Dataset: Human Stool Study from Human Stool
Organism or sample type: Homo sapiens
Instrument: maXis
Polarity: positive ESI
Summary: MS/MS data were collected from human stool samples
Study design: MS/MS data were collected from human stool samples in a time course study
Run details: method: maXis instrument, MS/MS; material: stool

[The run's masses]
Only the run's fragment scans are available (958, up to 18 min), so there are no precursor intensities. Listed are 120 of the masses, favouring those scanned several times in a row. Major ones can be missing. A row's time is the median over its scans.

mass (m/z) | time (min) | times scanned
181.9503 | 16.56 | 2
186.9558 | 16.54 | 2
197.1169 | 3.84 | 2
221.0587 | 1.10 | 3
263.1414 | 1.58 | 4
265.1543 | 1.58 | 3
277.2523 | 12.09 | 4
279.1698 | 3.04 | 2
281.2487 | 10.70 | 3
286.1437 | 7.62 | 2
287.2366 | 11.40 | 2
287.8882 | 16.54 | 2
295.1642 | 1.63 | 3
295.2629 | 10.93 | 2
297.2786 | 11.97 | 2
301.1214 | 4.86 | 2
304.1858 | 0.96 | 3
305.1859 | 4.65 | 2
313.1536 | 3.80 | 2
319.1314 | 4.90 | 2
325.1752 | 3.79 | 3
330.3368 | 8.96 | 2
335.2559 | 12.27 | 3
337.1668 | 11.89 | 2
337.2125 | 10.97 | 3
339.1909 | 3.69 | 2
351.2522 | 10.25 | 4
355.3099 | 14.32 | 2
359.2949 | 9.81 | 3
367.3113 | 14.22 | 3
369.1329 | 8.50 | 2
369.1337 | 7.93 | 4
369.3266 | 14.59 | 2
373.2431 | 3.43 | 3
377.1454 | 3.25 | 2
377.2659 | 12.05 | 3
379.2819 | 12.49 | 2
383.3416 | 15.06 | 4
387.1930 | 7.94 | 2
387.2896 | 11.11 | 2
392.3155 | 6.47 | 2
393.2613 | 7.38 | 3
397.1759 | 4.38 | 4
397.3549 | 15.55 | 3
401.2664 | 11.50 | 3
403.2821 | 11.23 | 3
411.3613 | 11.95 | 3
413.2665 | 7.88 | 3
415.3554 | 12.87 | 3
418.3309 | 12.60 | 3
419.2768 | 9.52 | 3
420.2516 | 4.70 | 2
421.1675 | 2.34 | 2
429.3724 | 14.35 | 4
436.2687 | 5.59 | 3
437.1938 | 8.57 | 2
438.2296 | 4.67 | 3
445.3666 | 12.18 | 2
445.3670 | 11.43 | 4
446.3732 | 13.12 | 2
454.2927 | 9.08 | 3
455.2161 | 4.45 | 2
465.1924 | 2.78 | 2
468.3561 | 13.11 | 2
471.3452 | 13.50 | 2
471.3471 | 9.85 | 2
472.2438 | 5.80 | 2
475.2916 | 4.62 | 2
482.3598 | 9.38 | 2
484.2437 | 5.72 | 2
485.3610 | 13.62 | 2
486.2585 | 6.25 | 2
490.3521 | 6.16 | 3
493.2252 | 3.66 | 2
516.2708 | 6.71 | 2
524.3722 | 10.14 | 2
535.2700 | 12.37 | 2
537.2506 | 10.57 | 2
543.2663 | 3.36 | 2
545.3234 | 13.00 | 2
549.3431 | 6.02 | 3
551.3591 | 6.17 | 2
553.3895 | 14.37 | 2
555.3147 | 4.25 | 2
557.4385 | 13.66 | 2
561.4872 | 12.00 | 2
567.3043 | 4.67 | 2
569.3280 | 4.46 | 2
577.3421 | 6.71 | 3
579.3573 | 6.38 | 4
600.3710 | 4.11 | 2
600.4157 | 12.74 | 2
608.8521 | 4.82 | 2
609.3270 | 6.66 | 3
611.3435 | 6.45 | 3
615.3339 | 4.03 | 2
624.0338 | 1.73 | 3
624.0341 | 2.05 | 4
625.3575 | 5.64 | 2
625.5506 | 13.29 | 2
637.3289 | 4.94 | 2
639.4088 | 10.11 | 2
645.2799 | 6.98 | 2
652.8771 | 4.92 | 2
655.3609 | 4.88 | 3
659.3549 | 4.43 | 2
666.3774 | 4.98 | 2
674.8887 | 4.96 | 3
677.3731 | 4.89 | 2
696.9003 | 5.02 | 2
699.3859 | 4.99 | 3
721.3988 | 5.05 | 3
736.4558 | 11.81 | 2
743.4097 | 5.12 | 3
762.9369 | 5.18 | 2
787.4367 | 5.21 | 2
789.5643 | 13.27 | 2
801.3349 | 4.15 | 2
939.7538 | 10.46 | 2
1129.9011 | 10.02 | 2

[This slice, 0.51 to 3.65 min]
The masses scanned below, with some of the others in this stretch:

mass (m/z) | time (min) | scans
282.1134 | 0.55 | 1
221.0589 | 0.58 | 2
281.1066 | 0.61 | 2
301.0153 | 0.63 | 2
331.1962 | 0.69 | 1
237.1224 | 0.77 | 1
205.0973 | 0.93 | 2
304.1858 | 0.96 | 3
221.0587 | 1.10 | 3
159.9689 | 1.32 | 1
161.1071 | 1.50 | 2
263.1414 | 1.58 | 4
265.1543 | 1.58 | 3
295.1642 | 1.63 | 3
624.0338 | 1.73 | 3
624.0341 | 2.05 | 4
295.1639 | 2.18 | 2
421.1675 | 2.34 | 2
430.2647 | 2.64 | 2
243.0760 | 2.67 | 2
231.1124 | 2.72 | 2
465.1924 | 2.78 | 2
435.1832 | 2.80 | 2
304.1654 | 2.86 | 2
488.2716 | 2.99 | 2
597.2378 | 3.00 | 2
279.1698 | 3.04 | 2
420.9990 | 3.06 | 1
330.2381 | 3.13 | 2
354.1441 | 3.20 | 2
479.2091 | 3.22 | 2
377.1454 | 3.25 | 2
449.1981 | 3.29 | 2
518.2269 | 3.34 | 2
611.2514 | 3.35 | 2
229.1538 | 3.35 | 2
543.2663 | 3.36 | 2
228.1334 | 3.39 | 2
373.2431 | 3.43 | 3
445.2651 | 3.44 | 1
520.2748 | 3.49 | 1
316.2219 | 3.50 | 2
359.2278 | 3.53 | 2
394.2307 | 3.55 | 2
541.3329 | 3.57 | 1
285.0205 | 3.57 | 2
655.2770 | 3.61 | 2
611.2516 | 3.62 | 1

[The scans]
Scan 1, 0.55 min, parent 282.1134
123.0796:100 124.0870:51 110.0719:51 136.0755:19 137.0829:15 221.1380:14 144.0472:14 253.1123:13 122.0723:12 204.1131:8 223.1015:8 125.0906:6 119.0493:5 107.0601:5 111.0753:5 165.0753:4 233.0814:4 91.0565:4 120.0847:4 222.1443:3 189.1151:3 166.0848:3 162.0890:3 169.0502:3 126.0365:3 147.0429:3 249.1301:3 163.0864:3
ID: Small ions: 124.0870 C6H10N3+. No confident formula. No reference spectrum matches.

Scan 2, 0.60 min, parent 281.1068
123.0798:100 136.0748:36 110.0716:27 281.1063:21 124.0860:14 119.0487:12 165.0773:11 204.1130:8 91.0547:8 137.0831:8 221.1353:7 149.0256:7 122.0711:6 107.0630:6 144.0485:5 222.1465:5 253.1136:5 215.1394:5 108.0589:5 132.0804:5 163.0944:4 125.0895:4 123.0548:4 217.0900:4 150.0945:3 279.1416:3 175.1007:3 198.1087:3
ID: Best formula C12H16N4O2S as [M+H]+; not identified further.
Fragment ions: 281.1063 C12H17N4O2S+ precursor; 204.1130 C11H14N3O+ (loss of CH3NOS); 165.0773 C7H9N4O+; 144.0485 C6H10NOS+; 137.0831 C6H9N4+; 136.0748 C6H8N4+•; 132.0804 C9H10N+; 123.0798 C8H11O+; 122.0711 C6H8N3+; 119.0487 C8H7O+; 110.0716 C5H8N3+; 107.0630 C3H11N2S+; 91.0547 C7H7+

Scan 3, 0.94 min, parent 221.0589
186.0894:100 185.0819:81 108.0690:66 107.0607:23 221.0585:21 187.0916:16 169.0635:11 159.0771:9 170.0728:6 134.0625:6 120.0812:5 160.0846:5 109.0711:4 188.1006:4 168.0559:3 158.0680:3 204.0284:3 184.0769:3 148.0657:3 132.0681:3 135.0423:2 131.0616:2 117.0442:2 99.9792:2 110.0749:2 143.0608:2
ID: Ion C10H10ClN4+, likely [M+H]+ of C10H9ClN4; structure open. Confidence 0.94.
Ranked candidates for C10H9ClN4 [M+H]+: 4-N-(6-chloropyridazin-3-yl)benzene-1,4-diamine, Nc1ccc(Nc2ccc(Cl)nn2)cc1, p=29%; 4-N-(5-chloropyrimidin-2-yl)benzene-1,4-diamine, Nc1ccc(Nc2ncc(Cl)cn2)cc1, p=4%; Nc1ccc(Nc2nccc(Cl)n2)cc1 (in silico), p=3%; something else, p=64%
Fragment ions: 221.0585 C10H10ClN4+ precursor; 186.0894 C10H10N4+•; 185.0819 C10H9N4+ (loss of HCl); 169.0635 C10H7N3+•; 120.0812 C8H10N+; 108.0690 C6H8N2+•; 107.0607 C6H7N2+

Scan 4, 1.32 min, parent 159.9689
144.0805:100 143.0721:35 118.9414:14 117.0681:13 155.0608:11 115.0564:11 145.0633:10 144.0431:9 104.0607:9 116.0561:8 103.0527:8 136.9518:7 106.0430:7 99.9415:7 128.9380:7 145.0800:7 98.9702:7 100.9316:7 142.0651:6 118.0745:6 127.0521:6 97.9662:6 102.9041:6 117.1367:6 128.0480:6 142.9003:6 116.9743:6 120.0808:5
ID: No confident formula. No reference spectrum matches.

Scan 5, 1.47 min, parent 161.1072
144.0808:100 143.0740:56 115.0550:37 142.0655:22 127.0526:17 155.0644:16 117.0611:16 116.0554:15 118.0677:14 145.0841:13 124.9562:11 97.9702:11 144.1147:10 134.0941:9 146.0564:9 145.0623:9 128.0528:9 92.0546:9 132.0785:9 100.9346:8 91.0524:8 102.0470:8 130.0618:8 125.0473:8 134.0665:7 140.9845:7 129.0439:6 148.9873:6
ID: Ion formula C10H13N2+; adduct and structure open. This ion alone may not settle the call. Confidence 0.98.
Fragment ions: 144.0808 C10H10N+ (loss of NH3); 143.0740 C10H9N+•; 115.0550 C9H7+ (loss of CH6N2)

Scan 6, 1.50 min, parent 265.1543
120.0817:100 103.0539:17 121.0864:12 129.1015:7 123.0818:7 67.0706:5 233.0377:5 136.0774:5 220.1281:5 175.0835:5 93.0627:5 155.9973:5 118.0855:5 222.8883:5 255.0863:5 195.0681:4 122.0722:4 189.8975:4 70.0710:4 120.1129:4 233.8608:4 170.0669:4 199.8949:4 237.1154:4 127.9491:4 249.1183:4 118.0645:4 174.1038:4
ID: Ion C14H21N2O3+, likely [M+H]+ of C14H20N2O3; structure open. Confidence 0.92. Likely class: Carboxylic acids and derivatives.
Ranked candidates for C14H20N2O3 [M+H]+: Phenylalanylvaline, CC(C)C(NC(=O)C(N)Cc1ccccc1)C(=O)O, p=16%; something else, p=84%
Fragment ions: 129.1015 C6H13N2O+; 120.0817 C8H10N+; 118.0855 C5H12NO2+; 103.0539 C8H7+

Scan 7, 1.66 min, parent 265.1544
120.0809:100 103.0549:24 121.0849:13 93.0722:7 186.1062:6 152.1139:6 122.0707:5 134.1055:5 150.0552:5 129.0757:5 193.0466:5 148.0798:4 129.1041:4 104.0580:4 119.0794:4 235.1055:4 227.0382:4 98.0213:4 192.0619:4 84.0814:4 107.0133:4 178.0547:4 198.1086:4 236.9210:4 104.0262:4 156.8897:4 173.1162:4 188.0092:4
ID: Ion C14H21N2O3+, likely [M+H]+ of C14H20N2O3; structure open. Confidence 0.97. Likely class: Carboxylic acids and derivatives.
Fragment ions: 150.0552 C8H8NO2+; 120.0809 C8H10N+; 103.0549 C8H7+

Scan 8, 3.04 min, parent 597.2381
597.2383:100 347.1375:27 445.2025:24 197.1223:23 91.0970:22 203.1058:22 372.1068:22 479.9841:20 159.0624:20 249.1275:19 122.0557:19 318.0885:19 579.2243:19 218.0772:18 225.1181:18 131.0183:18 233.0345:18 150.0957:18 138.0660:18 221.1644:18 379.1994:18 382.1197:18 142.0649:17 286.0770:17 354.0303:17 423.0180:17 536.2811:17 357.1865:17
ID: C29H32F3N8OS+ fits the precursor's mass; [M+H]+ of C29H31F3N8OS. Structure not assigned.
Fragment ions: 597.2383 C29H32F3N8OS+ precursor; 579.2243 C29H30F3N8S+ (loss of H2O); 445.2025 C24H24FN7O+•; 354.0303 C18H7F3N3S+; 203.1058 C6H12FN6O+; 197.1223 C11H16FNO+•; 159.0624 C8H9F2O+; 150.0957 C6H16NOS+; 142.0649 C10H8N+; 138.0660 C6H8N3O+; 131.0183 C5H3F2NO+•

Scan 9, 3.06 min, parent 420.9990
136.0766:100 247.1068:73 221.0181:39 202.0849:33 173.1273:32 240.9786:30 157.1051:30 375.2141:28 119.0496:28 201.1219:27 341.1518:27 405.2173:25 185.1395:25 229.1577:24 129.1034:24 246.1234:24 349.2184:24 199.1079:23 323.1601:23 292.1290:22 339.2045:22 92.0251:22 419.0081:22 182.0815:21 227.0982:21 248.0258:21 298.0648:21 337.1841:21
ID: Small ions: 136.0766 C8H10NO+. No confident formula. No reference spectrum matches.

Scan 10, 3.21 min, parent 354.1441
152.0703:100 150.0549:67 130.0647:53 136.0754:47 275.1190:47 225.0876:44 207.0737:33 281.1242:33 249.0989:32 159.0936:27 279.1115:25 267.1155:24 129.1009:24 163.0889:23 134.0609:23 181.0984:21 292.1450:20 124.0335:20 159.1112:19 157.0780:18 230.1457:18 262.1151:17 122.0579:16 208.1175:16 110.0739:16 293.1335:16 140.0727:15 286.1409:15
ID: Ion C19H20N3O4+, likely [M+H]+ of C19H19N3O4; structure open. Confidence 0.81.
Ranked candidates for C19H19N3O4 [M+H]+: Cc1ncc(CO)c(C2NC(C(=O)O)Cc3c2[nH]c2ccccc32)c1O, p=46%; Cc1ncc(CO)c(C=NC(Cc2c[nH]c3ccccc23)C(=O)O)c1O, p=9%; O=C(O)C1=CC(=CC=NC(Cc2c[nH]c3ccccc23)C(=O)O)CCN1, p=3%; something else, p=42%
Fragment ions: 292.1450 C18H18N3O+ (loss of CH2O3); 275.1190 C18H15N2O+ (loss of CH5NO3); 249.0989 C13H15NO4+•; 225.0876 C10H13N2O4+; 181.0984 C9H13N2O2+; 152.0703 C8H10NO2+; 150.0549 C8H8NO2+; 136.0754 C8H10NO+; 134.0609 C8H8NO+; 130.0647 C9H8N+

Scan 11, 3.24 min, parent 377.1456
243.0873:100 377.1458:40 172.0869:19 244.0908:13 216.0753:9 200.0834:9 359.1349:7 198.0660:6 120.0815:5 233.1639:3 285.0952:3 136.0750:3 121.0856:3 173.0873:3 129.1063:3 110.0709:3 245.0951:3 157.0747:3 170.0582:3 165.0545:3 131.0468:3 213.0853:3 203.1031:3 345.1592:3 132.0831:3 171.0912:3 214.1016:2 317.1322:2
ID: C17H20N4O6, seen as [M+H]+; assigned to Riboflavin, Cc1cc2nc3c(=O)[nH]c(=O)nc-3n(CC(O)C(O)C(O)CO)c2cc1C. Confidence 0.91. Likely class: Pteridines and derivatives.
Ranked candidates for C17H20N4O6 [M+H]+: Riboflavin, Cc1cc2nc3c(=O)[nH]c(=O)nc-3n(CC(O)C(O)C(O)CO)c2cc1C, p=91%; something else, p=9%
Fragment ions: 377.1458 C17H21N4O6+ precursor; 359.1349 C17H19N4O5+ (loss of H2O); 198.0660 C11H8N3O+; 172.0869 C10H10N3+; 120.0815 C8H10N+

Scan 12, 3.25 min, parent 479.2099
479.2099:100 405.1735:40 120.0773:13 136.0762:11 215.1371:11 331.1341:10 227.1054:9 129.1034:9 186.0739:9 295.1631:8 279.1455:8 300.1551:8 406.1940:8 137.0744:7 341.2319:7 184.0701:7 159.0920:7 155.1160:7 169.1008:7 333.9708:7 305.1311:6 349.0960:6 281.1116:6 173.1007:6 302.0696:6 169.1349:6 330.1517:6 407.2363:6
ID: Small ions: 169.1008 C13H13+, 159.0920 C10H11N2+, 136.0762 C8H10NO+. No confident formula. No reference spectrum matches.

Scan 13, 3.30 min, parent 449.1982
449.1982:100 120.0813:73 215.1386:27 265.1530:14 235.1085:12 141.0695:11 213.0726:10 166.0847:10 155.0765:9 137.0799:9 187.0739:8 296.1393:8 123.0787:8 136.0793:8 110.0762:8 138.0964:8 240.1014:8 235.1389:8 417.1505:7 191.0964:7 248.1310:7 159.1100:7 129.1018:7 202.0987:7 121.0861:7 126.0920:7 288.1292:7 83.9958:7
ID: Small ions: 141.0695 C11H9+, 126.0920 C7H12NO+, 120.0813 C8H10N+. No confident formula. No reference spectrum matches.

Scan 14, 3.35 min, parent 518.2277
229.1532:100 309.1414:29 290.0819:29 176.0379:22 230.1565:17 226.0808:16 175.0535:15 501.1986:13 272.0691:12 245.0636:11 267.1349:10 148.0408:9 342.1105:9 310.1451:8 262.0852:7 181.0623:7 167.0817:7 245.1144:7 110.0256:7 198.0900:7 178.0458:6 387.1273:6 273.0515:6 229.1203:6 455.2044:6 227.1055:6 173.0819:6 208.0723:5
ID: No confident formula. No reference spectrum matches.

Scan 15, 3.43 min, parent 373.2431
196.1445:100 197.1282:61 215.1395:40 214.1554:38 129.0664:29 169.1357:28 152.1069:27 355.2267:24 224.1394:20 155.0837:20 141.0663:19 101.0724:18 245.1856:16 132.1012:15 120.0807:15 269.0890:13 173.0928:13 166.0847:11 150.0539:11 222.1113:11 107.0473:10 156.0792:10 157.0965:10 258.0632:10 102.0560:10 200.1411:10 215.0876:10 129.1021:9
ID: Ion C17H33N4O5+, likely [M+H]+ of C17H32N4O5; structure open. Confidence 0.83.
Fragment ions: 245.1856 C12H25N2O3+; 224.1394 C11H18N3O2+; 215.1395 C10H19N2O3+; 214.1554 C10H20N3O2+; 197.1282 C10H17N2O2+; 196.1445 C10H18N3O+; 173.0928 C7H13N2O3+; 157.0965 C7H13N2O2+; 152.1069 C9H14NO+; 150.0539 C6H6N4O+•; 141.0663 C6H9N2O2+; 132.1012 C6H14NO2+; 129.1021 C6H13N2O+; 129.0664 C5H9N2O2+; 120.0807 C8H10N+; 107.0473 C5H5N3+•; 102.0560 C4H8NO2+

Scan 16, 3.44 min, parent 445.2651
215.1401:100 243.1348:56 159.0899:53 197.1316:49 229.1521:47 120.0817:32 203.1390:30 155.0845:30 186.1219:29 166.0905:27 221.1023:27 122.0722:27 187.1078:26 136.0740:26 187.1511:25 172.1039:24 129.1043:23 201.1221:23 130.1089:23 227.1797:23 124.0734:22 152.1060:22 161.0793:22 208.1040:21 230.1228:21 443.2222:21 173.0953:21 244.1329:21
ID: Small ions: 120.0817 C8H10N+. No confident formula. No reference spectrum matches.

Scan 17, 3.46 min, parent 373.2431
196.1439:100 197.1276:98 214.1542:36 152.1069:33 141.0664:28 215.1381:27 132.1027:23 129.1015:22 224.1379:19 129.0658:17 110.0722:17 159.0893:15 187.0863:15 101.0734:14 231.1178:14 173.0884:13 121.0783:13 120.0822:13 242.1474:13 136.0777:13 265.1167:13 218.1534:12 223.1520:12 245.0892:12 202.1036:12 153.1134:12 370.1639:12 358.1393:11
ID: Ion formula C17H33N4O5+; adduct and structure open. This scan alone may not settle the call.

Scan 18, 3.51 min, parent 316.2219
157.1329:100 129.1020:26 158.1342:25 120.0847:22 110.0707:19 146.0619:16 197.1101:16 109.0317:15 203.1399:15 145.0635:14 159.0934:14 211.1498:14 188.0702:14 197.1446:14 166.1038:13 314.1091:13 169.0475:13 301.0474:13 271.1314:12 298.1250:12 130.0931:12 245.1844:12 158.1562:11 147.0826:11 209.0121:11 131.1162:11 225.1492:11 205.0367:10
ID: Ion formula probably C15H30N3O4+. This scan alone may not settle the call. Much of the strong signal is not assigned to this ion.

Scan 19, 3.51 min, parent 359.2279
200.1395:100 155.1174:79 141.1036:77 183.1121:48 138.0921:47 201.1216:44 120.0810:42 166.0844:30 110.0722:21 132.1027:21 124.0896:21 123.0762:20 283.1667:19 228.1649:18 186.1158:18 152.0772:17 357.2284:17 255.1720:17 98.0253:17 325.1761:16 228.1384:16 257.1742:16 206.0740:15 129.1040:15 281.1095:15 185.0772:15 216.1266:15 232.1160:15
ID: Tentatively Asn-Ile-Leu, CCC(C)C(NC(=O)C(N)CC(N)=O)C(=O)NC(CC(C)C)C(=O)O or a related isomer (C16H30N4O5, [M+H]+). This scan alone may not settle the call. Confidence 0.50.
Fragment ions: 283.1667 C14H23N2O4+ (loss of C2H8N2O); 257.1742 C14H25O4+; 255.1720 C13H23N2O3+; 228.1384 C15H18NO+; 216.1266 C13H16N2O+•; 200.1395 C9H18N3O2+; 186.1158 C12H14N2+•; 155.1174 C8H15N2O+; 138.0921 C8H12NO+; 132.1027 C6H14NO2+; 123.0762 C3H11N2O3+; 120.0810 C8H10N+; 110.0722 C5H8N3+

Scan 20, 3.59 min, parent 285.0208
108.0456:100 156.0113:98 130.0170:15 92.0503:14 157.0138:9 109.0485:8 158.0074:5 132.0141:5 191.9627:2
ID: C10H9ClN4O2S, seen as [M+H]+; assigned to Sulfachloropyridazine, Nc1ccc(S(=O)(=O)Nc2ccc(Cl)nn2)cc1. Confidence 0.90. Likely class: Benzene and substituted derivatives.
Ranked candidates for C10H9ClN4O2S [M+H]+: Sulfachloropyridazine, Nc1ccc(S(=O)(=O)Nc2ccc(Cl)nn2)cc1, p=90%; Sulfaclozine, Nc1ccc(S(=O)(=O)Nc2cncc(Cl)n2)cc1, p=4%; something else, p=6%
Fragment ions: 156.0113 C6H6NO2S+ from *S(=O)(=O)c1ccc(N)cc1; 130.0170 C4H5ClN3+ from *Nc1ccc(Cl)nn1; 92.0503 C6H6N+ from *c1ccc(N)cc1

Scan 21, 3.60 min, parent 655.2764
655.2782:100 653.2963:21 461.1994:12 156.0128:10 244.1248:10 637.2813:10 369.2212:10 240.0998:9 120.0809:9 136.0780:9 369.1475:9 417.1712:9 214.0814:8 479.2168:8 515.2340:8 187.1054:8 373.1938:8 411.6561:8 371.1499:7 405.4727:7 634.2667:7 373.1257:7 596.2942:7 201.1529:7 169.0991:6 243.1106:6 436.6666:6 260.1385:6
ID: Ion formula probably C36H39N4O8+.

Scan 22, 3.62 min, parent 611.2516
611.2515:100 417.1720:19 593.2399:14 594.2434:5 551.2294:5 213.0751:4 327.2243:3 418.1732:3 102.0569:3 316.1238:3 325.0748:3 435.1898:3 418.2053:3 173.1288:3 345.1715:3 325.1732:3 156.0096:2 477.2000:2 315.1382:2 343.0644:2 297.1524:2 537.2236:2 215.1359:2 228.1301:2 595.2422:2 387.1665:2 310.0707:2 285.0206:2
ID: Neutral losses: H2O to 593.2399, C2H4O2 to 551.2294. Ranked ion formulas (unconfirmed): C32H32FN8O4+, score 0.87; C29H40N4NaO7S+, score 0.13. Top candidate: [M+H]+ of C32H31FN8O4. Assuming C32H32FN8O4+: peaks explained: 593.2399 C32H30FN8O3+, 537.2236 C30H29N6O4+, 387.1665 C20H19N8O+, 325.0748 C16H10FN4O3+, 316.1238 C20H15FN3+, 310.0707 C10H9FN7O4+, 297.1524 C17H18FN4+, 173.1288 C8H17N2O2+, 156.0096 C6H3FNO3+. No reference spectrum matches.

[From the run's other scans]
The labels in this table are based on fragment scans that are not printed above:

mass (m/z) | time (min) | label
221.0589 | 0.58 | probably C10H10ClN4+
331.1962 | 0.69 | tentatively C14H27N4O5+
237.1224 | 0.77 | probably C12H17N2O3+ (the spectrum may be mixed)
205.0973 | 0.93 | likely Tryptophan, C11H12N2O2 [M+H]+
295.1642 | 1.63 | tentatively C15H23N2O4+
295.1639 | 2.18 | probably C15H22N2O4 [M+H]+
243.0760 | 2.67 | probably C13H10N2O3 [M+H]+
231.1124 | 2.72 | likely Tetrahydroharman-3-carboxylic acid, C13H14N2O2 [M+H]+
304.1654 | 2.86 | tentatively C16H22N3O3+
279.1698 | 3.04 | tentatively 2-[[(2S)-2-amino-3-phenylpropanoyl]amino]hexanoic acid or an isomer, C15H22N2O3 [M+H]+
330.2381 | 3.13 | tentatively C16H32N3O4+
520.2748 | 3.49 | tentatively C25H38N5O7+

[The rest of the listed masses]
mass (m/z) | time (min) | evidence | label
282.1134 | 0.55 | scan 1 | no label
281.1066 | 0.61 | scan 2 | probably C12H16N4O2S [M+H]+
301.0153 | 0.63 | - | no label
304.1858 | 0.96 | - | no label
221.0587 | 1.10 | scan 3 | probably C10H9ClN4 [M+H]+
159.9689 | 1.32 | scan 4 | no label
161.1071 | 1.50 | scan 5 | probably C10H13N2+
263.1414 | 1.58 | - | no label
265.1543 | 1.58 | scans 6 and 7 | probably C14H20N2O3 [M+H]+
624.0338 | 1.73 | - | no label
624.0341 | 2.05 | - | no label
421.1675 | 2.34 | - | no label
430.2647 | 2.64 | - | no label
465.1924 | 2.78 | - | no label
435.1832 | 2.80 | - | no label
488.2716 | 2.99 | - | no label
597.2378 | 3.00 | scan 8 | probably C29H31F3N8OS [M+H]+
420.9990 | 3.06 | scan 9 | no label
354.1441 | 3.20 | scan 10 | probably C19H19N3O4 [M+H]+
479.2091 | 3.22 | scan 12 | no label
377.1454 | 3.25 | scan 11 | Riboflavin, C17H20N4O6 [M+H]+
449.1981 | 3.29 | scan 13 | no label
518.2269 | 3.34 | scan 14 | no label
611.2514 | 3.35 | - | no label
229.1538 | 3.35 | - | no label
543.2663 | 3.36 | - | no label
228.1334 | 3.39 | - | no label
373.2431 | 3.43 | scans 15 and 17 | probably C17H32N4O5 [M+H]+
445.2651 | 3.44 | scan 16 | no label
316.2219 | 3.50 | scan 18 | tentatively C15H30N3O4+ (the spectrum may be mixed)
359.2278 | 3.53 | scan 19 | tentatively Asn-Ile-Leu or an isomer, C16H30N4O5 [M+H]+
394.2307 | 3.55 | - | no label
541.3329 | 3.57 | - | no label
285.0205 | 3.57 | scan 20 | Sulfachloropyridazine, C10H9ClN4O2S [M+H]+, often an added standard
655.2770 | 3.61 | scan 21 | tentatively C36H39N4O8+
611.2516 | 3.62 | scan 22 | no label